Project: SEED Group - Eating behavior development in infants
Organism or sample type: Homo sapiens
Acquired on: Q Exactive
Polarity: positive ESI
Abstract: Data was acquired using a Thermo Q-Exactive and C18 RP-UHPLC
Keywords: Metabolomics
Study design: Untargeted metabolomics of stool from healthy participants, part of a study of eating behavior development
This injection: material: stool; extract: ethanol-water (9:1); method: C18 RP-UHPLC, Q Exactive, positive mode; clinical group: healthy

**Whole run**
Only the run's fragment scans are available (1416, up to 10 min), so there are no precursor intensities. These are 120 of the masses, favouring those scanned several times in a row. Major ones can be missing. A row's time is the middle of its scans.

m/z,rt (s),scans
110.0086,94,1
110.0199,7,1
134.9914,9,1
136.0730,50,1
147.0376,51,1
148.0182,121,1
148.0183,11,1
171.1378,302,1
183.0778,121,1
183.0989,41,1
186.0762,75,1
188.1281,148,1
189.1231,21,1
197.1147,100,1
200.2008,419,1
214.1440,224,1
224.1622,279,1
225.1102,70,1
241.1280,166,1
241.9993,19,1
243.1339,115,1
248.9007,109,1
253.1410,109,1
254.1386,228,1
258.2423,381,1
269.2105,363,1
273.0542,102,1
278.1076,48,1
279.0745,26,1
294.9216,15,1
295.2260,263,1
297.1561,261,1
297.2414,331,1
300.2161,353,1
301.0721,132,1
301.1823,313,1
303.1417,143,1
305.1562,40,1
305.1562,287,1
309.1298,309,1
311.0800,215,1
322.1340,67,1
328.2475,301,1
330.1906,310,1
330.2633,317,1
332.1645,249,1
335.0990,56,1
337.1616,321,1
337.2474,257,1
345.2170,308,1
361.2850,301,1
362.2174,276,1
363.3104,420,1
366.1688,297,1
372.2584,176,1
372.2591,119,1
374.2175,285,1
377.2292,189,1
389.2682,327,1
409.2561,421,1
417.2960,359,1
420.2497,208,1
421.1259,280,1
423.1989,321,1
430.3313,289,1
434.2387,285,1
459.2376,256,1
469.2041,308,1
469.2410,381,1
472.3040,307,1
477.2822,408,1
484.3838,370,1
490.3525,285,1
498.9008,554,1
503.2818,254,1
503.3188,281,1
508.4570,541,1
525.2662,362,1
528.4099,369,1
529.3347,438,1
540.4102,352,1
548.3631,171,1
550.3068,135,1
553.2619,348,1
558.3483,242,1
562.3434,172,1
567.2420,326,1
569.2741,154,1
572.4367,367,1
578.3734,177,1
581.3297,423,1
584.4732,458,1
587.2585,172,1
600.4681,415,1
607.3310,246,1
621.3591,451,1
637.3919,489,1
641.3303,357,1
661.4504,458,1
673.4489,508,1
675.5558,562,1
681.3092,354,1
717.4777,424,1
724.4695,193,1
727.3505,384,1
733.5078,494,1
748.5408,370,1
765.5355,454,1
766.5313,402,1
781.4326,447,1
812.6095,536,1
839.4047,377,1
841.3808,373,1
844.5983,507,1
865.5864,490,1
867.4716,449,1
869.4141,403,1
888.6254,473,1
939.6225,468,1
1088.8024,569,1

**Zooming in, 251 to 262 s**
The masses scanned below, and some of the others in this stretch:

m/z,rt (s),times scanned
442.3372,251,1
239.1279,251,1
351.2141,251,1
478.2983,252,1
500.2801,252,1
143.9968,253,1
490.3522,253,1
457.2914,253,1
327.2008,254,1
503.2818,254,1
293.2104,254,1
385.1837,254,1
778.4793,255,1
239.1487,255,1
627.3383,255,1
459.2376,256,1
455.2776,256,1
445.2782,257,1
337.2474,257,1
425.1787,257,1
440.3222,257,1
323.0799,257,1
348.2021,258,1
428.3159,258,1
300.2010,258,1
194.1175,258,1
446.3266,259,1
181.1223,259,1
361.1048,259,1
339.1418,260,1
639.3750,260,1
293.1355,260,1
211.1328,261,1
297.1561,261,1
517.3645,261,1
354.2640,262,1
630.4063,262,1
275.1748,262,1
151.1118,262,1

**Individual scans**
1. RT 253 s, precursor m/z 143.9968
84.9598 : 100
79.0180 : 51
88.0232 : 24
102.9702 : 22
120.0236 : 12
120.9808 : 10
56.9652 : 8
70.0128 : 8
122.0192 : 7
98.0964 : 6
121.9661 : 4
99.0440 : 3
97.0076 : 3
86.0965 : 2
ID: Likely inorganic or metal-containing ion. A better scan would help confirm this. (p = 0.78)

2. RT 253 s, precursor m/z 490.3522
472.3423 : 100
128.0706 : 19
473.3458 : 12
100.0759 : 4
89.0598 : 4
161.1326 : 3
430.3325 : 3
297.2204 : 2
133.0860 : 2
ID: Ion formula C29H48NO5+; adduct and structure open. (p = 0.99).
Peaks:
- 100.0759 C5H10NO+
- 128.0706 C6H10NO2+
- 472.3423 C29H46NO4+ (H2O lost)

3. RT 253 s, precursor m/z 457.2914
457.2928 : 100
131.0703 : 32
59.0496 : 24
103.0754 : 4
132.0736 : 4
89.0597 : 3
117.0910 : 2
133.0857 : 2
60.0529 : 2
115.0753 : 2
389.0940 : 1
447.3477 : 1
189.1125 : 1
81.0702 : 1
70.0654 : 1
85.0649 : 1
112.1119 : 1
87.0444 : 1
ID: Low-mass fragments fit 131.0703 C6H11O3+, 117.0910 C6H13O2+, 103.0754 C5H11O2+, 89.0597 C4H9O2+, 59.0496 C3H7O+. Tentative formulas, best first: C23H41N2O7+, score 0.17.

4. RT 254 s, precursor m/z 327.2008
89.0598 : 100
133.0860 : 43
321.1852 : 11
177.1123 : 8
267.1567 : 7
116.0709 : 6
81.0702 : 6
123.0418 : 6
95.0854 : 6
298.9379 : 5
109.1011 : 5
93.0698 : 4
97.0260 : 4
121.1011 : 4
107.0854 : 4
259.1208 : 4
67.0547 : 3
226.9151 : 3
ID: [M+H]+ of C14H30O8; probably heptaethylene glycol, OCCOCCOCCOCCOCCOCCOCCO or a near isomer. (p = 0.88). Likely class: Organooxygen compounds.
Ranked candidates for C14H30O8 [M+H]+:
- 0.45 heptaethylene glycol, OCCOCCOCCOCCOCCOCCOCCO
- 0.55 not listed
Peaks:
- 81.0702 C6H9+
- 89.0598 C4H9O2+
- 93.0698 C7H9+
- 95.0854 C7H11+
- 109.1011 C8H13+
- 177.1123 C8H17O4+

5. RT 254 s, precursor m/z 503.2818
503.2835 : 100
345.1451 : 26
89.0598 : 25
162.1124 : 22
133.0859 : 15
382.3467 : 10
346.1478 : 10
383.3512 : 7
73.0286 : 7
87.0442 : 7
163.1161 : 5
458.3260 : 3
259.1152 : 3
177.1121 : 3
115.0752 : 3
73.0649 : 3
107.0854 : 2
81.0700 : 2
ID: Tentative composition C23H44NaO10+. This ion alone may not settle the call.

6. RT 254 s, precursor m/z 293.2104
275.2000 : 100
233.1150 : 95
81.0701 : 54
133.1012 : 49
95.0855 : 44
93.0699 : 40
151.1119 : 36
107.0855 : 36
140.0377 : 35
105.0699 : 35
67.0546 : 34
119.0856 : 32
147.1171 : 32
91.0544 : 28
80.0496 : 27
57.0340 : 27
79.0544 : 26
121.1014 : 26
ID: Ion formula C18H29O3+; adduct and structure open. (p = 1.00).
Peaks:
- 57.0340 C3H5O+
- 67.0546 C5H7+
- 79.0544 C6H7+
- 81.0701 C6H9+
- 91.0544 C7H7+
- 93.0699 C7H9+
- 95.0855 C7H11+
- 105.0699 C8H9+
- 107.0855 C8H11+
- 119.0856 C9H11+
- 121.1014 C9H13+
- 147.1171 C11H15+
- 151.1119 C10H15O+
- 275.2000 C18H27O2+ (H2O lost)

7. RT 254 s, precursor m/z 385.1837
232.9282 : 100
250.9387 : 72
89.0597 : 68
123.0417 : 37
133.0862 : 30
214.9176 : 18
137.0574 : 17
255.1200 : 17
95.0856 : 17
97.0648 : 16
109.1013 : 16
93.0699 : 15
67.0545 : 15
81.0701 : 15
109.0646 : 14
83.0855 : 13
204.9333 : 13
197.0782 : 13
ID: Tentative composition C17H30NaO8+. This ion alone may not settle the call. (p = 0.68).
Peaks:
- 67.0545 C5H7+
- 81.0701 C6H9+
- 83.0855 C6H11+
- 89.0597 C4H9O2+
- 93.0699 C7H9+
- 95.0856 C7H11+
- 97.0648 C6H9O+
- 109.0646 C7H9O+
- 109.1013 C8H13+
- 123.0417 C5H8NaO2+
- 137.0574 C6H10NaO2+
- 197.0782 C8H14NaO4+
- 255.1200 C11H20NaO5+

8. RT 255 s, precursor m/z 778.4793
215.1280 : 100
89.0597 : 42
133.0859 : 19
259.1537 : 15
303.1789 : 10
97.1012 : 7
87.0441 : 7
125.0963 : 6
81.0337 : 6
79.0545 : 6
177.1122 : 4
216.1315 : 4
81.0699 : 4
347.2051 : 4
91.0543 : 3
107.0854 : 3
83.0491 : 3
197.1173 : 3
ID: Ion C35H72NO17+, likely [M+NH4]+ of C35H68O17; structure open. (p = 0.96).
Ranked candidates for C35H68O17 [M+NH4]+:
- 0.22 O=C(O)CCCCCCCC(=O)OCCOCCOCCOCCOCCOCCOCCOCCOCCOCCOCCOCCOCCO (in silico)
- 0.78 not listed
Peaks:
- 79.0545 C6H7+
- 81.0337 C5H5O+
- 87.0441 C4H7O2+
- 89.0597 C4H9O2+
- 97.1012 C7H13+
- 125.0963 C8H13O+
- 177.1122 C8H17O4+
- 215.1280 C11H19O4+
- 259.1537 C13H23O5+
- 303.1789 C15H27O6+

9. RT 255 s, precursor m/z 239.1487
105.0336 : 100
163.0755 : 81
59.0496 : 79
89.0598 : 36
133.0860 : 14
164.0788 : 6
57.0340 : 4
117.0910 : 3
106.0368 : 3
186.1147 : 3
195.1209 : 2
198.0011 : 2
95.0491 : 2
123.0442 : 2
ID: [M+H]+ of C10H22O6; best candidate, uncertain: pentaethylene glycol, OCCOCCOCCOCCOCCO. (p = 0.53). Likely class: Organooxygen compounds.
Ranked candidates for C10H22O6 [M+H]+:
- 0.53 pentaethylene glycol, OCCOCCOCCOCCOCCO
- 0.47 not listed
Peaks:
- 59.0496 C3H7O+
- 89.0598 C4H9O2+
- 105.0336 C7H5O+

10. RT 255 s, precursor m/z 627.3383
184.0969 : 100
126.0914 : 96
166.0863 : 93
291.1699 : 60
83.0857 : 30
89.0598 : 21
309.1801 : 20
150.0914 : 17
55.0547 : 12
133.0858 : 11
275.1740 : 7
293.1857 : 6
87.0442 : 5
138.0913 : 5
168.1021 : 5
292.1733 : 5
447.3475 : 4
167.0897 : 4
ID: Ion C33H47N4O8+, likely [M+H]+ of C33H46N4O8; structure open. (p = 0.80). Likely class: Tetrapyrroles and derivatives.
Peaks:
- 55.0547 C4H7+
- 83.0857 C6H11+
- 87.0442 C4H7O2+
- 126.0914 C7H12NO+
- 138.0913 C8H12NO+
- 150.0914 C9H12NO+
- 166.0863 C9H12NO2+
- 168.1021 C9H14NO2+
- 184.0969 C9H14NO3+
- 291.1699 C16H23N2O3+
- 293.1857 C16H25N2O3+
- 309.1801 C16H25N2O4+

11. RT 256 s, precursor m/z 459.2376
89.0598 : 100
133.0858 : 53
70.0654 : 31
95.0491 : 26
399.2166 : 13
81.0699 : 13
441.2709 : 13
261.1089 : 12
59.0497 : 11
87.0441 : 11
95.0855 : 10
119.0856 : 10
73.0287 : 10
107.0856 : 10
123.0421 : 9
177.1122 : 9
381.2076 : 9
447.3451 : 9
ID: Losses from the precursor: C2H4O2 to 399.2166. Low-mass fragments fit 119.0856 C9H11+, 107.0856 C8H11+, 95.0855 C7H11+, 95.0491 C6H7O+, 89.0598 C4H9O2+, 87.0441 C4H7O2+, 81.0699 C6H9+, 73.0287 C3H5O2+, 70.0654 C4H8N+, 59.0497 C3H7O+. Possible markers: 89.0598 (polyethylene glycol unit), 70.0654 (proline immonium).

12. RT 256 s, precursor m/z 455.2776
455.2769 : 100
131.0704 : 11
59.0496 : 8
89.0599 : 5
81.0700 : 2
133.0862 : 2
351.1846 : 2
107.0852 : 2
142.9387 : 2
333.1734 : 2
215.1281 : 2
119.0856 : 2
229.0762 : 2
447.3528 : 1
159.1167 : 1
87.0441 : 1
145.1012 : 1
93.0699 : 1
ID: Tentative composition C26H40NaO5+. This ion alone may not settle the call. (p = 0.89).
Peaks:
- 59.0496 C3H7O+
- 81.0700 C6H9+
- 87.0441 C4H7O2+
- 93.0699 C7H9+
- 107.0852 C8H11+
- 119.0856 C9H11+
- 131.0704 C6H11O3+
- 145.1012 C11H13+
- 159.1167 C12H15+
- 215.1281 C11H19O4+
- 455.2769 C26H40NaO5+ (precursor)

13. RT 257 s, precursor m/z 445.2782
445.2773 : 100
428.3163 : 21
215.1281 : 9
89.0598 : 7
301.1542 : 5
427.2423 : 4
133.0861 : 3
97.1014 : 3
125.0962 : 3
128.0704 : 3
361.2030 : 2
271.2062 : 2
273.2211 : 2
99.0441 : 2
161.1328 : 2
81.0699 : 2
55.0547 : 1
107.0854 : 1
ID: Ion formula C21H42NaO8+; adduct and structure open. This ion alone may not settle the call.

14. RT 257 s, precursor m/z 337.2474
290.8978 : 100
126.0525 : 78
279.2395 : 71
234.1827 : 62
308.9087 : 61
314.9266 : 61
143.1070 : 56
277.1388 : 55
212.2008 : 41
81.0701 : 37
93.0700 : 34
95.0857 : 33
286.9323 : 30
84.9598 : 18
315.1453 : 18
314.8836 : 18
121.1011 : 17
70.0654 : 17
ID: Low-mass fragments fit 143.1070 C8H15O2+, 121.1011 C9H13+, 95.0857 C7H11+, 93.0700 C7H9+, 81.0701 C6H9+, 70.0654 C4H8N+. Possible markers: 70.0654 (proline immonium).

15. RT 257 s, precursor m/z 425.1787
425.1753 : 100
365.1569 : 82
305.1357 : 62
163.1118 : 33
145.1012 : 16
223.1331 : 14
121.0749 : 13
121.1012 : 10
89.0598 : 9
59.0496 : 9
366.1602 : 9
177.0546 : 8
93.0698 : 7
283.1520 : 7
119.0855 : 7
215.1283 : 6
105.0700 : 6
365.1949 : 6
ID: Losses from the precursor: C2H4O2 to 365.1569. Low-mass fragments fit 163.1118 C11H15O+, 145.1012 C11H13+, 121.1012 C9H13+, 119.0855 C9H11+, 105.0700 C8H9+, 93.0698 C7H9+, 89.0598 C4H9O2+, 59.0496 C3H7O+. Tentative formulas, best first: C25H29O4S+, score 0.20; C19H30NaO9+, score 0.17.

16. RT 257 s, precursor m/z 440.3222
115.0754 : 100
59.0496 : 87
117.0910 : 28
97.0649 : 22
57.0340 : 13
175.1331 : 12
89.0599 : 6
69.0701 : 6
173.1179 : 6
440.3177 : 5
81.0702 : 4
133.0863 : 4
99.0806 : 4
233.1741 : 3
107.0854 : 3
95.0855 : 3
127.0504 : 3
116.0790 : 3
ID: Ion C21H46NO8+, likely [M+NH4]+ of C21H42O8; structure open. (p = 0.99). Likely class: Organooxygen compounds.
Ranked candidates for C21H42O8 [M+NH4]+:
- 0.10 CC(O)COC(C)COC(C)COC(C)COC(C)COC(C)COCC1CO1 (in silico)
- 0.03 CC(=O)COC(C)COC(C)COC(C)COC(C)COC(C)COC(C)CO (in silico)
- 0.87 not listed
Peaks:
- 57.0340 C3H5O+
- 59.0496 C3H7O+
- 69.0701 C5H9+
- 81.0702 C6H9+
- 89.0599 C4H9O2+
- 97.0649 C6H9O+
- 115.0754 C6H11O2+
- 117.0910 C6H13O2+
- 173.1179 C9H17O3+
- 175.1331 C9H19O3+
- 440.3177 C21H46NO8+ (precursor)

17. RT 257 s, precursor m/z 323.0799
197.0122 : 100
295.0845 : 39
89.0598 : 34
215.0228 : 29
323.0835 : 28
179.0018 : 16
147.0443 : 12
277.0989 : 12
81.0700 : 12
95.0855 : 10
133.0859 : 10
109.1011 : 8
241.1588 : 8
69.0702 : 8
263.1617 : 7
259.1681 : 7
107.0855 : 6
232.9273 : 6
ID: Losses from the precursor: CO to 295.0845. Low-mass fragments fit 109.1011 C8H13+, 107.0855 C8H11+, 95.0855 C7H11+, 89.0598 C4H9O2+, 81.0700 C6H9+, 69.0702 C5H9+. Possible markers: 89.0598 (polyethylene glycol unit).

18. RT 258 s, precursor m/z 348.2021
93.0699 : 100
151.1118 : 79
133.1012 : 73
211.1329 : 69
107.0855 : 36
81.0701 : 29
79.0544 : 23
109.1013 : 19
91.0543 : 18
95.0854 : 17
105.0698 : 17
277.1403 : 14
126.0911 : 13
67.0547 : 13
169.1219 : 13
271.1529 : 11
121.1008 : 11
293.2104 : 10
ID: Ion C16H30NO7+, likely [M+NH4]+ of C16H26O7; structure open. (p = 0.98).
Peaks:
- 67.0547 C5H7+
- 79.0544 C6H7+
- 81.0701 C6H9+
- 91.0543 C7H7+
- 93.0699 C7H9+
- 95.0854 C7H11+
- 105.0698 C8H9+
- 107.0855 C8H11+
- 109.1013 C8H13+
- 121.1008 C9H13+
- 151.1118 C10H15O+
- 169.1219 C10H17O2+
- 211.1329 C12H19O3+
- 271.1529 C14H23O5+ (C2H7NO2 lost)

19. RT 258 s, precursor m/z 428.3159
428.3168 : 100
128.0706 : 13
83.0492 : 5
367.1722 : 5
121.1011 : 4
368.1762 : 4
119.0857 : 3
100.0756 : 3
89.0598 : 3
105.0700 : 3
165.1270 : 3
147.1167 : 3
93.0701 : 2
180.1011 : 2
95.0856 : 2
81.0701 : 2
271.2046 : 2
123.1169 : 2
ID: Ion formula C27H42NO3+; adduct and structure open. (p = 1.00).
Peaks:
- 81.0701 C6H9+
- 83.0492 C5H7O+
- 93.0701 C7H9+
- 95.0856 C7H11+
- 100.0756 C5H10NO+
- 105.0700 C8H9+
- 119.0857 C9H11+
- 121.1011 C9H13+
- 123.1169 C9H15+
- 128.0706 C6H10NO2+
- 147.1167 C11H15+
- 165.1270 C11H17O+
- 180.1011 C10H14NO2+
- 271.2046 C19H27O+
- 428.3168 C27H42NO3+ (precursor)

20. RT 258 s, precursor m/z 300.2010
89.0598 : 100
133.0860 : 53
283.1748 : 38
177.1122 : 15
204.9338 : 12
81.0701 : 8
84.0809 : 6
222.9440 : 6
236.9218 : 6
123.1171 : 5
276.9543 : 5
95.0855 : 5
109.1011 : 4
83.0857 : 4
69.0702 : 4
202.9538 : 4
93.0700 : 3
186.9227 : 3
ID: [M+NH4]+ of C12H26O7, probably Hexaethylene glycol, OCCOCCOCCOCCOCCOCCO. (p = 0.87). Likely class: Organooxygen compounds.
Ranked candidates for C12H26O7 [M+NH4]+:
- 0.87 Hexaethylene glycol, OCCOCCOCCOCCOCCOCCO
- 0.13 not listed
Peaks:
- 81.0701 C6H9+
- 89.0598 C4H9O2+ (piece *CCOCCO)
- 95.0855 C7H11+
- 109.1011 C8H13+
- 123.1171 C9H15+
- 283.1748 C12H27O7+ (NH3 lost)

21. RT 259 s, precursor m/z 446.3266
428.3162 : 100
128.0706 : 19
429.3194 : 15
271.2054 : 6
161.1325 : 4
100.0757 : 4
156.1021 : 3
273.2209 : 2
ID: Ion formula C27H44NO4+; adduct and structure open. (p = 1.00). Likely class: Steroids and steroid derivatives.
Peaks:
- 128.0706 C6H10NO2+
- 271.2054 C19H27O+
- 428.3162 C27H42NO3+ (H2O lost)

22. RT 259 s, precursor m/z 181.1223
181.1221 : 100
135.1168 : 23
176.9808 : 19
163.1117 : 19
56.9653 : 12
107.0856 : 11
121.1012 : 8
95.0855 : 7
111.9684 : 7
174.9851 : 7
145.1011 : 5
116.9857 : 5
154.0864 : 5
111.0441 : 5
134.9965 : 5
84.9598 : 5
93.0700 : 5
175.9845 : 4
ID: Tentatively Dihydroactinidiolide, CC1(C)CCCC2(C)OC(=O)C=C12 or a related isomer (C11H16O2, [M+H]+).

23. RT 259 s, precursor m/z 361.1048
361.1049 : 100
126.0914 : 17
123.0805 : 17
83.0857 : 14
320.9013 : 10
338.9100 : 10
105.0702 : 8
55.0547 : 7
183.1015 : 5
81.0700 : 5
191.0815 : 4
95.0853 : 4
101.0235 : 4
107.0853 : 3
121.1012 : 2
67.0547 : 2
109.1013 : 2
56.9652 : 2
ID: Tentative composition C20H18NaO5+. (p = 0.57).
Ranked candidates for C20H18O5 [M+Na]+:
- 0.07 2-(6-ethyl-2-oxo-4-phenylchromen-7-yl)oxypropanoic acid, CCc1cc2c(-c3ccccc3)cc(=O)oc2cc1OC(C)C(=O)O
- 0.06 CCc1cc(=O)oc2c(C)c(OC(C(=O)O)c3ccccc3)ccc12
- 0.04 ethyl 2-(2-oxo-3-phenylchromen-7-yl)oxypropanoate, CCOC(=O)C(C)Oc1ccc2cc(-c3ccccc3)c(=O)oc2c1
- 0.83 not listed
Peaks:
- 55.0547 C4H7+
- 67.0547 C5H7+
- 81.0700 C6H9+
- 83.0857 C6H11+
- 95.0853 C7H11+
- 101.0235 C4H5O3+
- 105.0702 C8H9+
- 107.0853 C8H11+
- 109.1013 C8H13+
- 121.1012 C9H13+
- 123.0805 C8H11O+
- 361.1049 C20H18NaO5+ (precursor)

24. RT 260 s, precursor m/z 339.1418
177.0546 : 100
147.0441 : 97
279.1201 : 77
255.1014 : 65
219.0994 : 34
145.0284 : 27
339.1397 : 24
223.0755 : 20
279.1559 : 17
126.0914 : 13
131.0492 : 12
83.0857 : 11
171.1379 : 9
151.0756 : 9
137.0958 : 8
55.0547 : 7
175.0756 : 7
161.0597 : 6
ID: Ion C15H24NaO7+, likely [M+Na]+ of C15H24O7; structure open. A better scan would help confirm this. (p = 0.77).
Ranked candidates for C15H24O7 [M+Na]+:
- 0.07 CC(=O)OC(C)C1OC(OC(C)=O)C(C)C(OC(C)=O)C1C
- 0.04 CC(=O)OC(C)C1OC(OC(C)=O)C(OC(C)=O)C(C)C1C
- 0.04 CC(=O)OC1OC(C(C)C)C(C)C(OC(C)=O)C1OC(C)=O
- 0.85 not listed
Peaks:
- 55.0547 C4H7+
- 83.0857 C6H11+
- 131.0492 C9H7O+
- 137.0958 C9H13O+
- 145.0284 C9H5O2+
- 147.0441 C9H7O2+
- 151.0756 C9H11O2+
- 161.0597 C10H9O2+
- 171.1379 C10H19O2+
- 175.0756 C11H11O2+
- 177.0546 C10H9O3+
- 219.0994 C11H16NaO3+
- 279.1201 C13H20NaO5+ (C2H4O2 lost)
- 339.1397 C15H24NaO7+ (precursor)

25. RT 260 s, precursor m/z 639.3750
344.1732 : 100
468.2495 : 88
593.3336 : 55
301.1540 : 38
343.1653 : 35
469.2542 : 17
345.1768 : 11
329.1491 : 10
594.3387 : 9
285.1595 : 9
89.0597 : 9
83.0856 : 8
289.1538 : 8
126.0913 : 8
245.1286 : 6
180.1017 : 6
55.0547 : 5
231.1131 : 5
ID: Tentative composition C35H51N4O7+. (p = 0.77). Likely class: Tetrapyrroles and derivatives.
Peaks:
- 55.0547 C4H7+
- 83.0856 C6H11+
- 126.0913 C7H12NO+
- 180.1017 C10H14NO2+
- 231.1131 C13H15N2O2+
- 245.1286 C14H17N2O2+
- 285.1595 C17H21N2O2+
- 289.1538 C16H21N2O3+
- 301.1540 C17H21N2O3+
- 329.1491 C18H21N2O4+
- 343.1653 C19H23N2O4+
- 344.1732 C19H24N2O4+•
- 468.2495 C26H34N3O5+
- 593.3336 C33H45N4O6+ (C2H6O lost)

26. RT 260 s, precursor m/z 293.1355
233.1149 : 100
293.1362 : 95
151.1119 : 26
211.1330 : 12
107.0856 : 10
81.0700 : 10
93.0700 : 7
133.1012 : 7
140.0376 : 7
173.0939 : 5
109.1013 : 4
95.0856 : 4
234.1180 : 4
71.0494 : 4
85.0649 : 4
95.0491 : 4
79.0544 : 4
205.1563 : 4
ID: Tentative composition C14H22NaO5+. (p = 0.69).
Peaks:
- 71.0494 C4H7O+
- 81.0700 C6H9+
- 93.0700 C7H9+
- 95.0856 C7H11+
- 107.0856 C8H11+
- 109.1013 C8H13+
- 151.1119 C10H15O+
- 173.0939 C10H14NaO+
- 211.1330 C12H19O3+ (C2H3NaO2 lost)
- 233.1149 C12H18NaO3+ (C2H4O2 lost)
- 293.1362 C14H22NaO5+ (precursor)

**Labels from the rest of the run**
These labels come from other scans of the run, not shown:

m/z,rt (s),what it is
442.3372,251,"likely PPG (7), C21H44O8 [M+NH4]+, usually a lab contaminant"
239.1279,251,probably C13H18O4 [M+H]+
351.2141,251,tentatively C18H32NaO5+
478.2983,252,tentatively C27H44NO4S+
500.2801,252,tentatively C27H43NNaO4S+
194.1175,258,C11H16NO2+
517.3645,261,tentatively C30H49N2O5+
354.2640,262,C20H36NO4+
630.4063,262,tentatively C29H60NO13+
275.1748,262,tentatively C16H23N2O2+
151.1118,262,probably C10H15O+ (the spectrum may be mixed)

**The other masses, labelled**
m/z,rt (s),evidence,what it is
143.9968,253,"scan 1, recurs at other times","probably an inorganic or metal-containing ion (perhaps background, or a peak's tail)"
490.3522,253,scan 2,C29H48NO5+
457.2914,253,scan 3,no label
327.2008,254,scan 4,"likely heptaethylene glycol or an isomer, C14H30O8 [M+H]+, usually a lab contaminant"
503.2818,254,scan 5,tentatively C23H44NaO10+
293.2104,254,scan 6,C18H29O3+
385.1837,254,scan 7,tentatively C17H30NaO8+
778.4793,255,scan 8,probably C35H68O17 [M+NH4]+
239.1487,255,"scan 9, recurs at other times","tentatively pentaethylene glycol, C10H22O6 [M+H]+, usually a lab contaminant (perhaps background, or a peak's tail)"
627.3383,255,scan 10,probably C33H46N4O8 [M+H]+
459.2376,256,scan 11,no label
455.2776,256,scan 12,tentatively C26H40NaO5+
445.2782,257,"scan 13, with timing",probably [M+Na]+ of the molecule that gives 440.3222 (C21H42O8)
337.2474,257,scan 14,no label
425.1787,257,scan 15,no label
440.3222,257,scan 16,probably C21H42O8 [M+NH4]+
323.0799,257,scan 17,no label
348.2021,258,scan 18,probably C16H26O7 [M+NH4]+
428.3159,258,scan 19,C27H42NO3+
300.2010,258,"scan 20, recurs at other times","likely Hexaethylene glycol, C12H26O7 [M+NH4]+, usually a lab contaminant (perhaps background, or a peak's tail)"
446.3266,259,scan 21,C27H44NO4+
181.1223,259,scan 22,"tentatively Dihydroactinidiolide or an isomer, C11H16O2 [M+H]+"
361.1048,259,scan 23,tentatively C20H18NaO5+
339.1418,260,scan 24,probably C15H24O7 [M+Na]+
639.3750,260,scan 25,tentatively C35H51N4O7+
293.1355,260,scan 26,tentatively C14H22NaO5+
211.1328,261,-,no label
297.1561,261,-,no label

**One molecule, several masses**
- At 257 s, 2 masses probably come from one molecule, C21H42O8: 440.3222 [M+NH4]+ and 445.2782 [M+Na]+.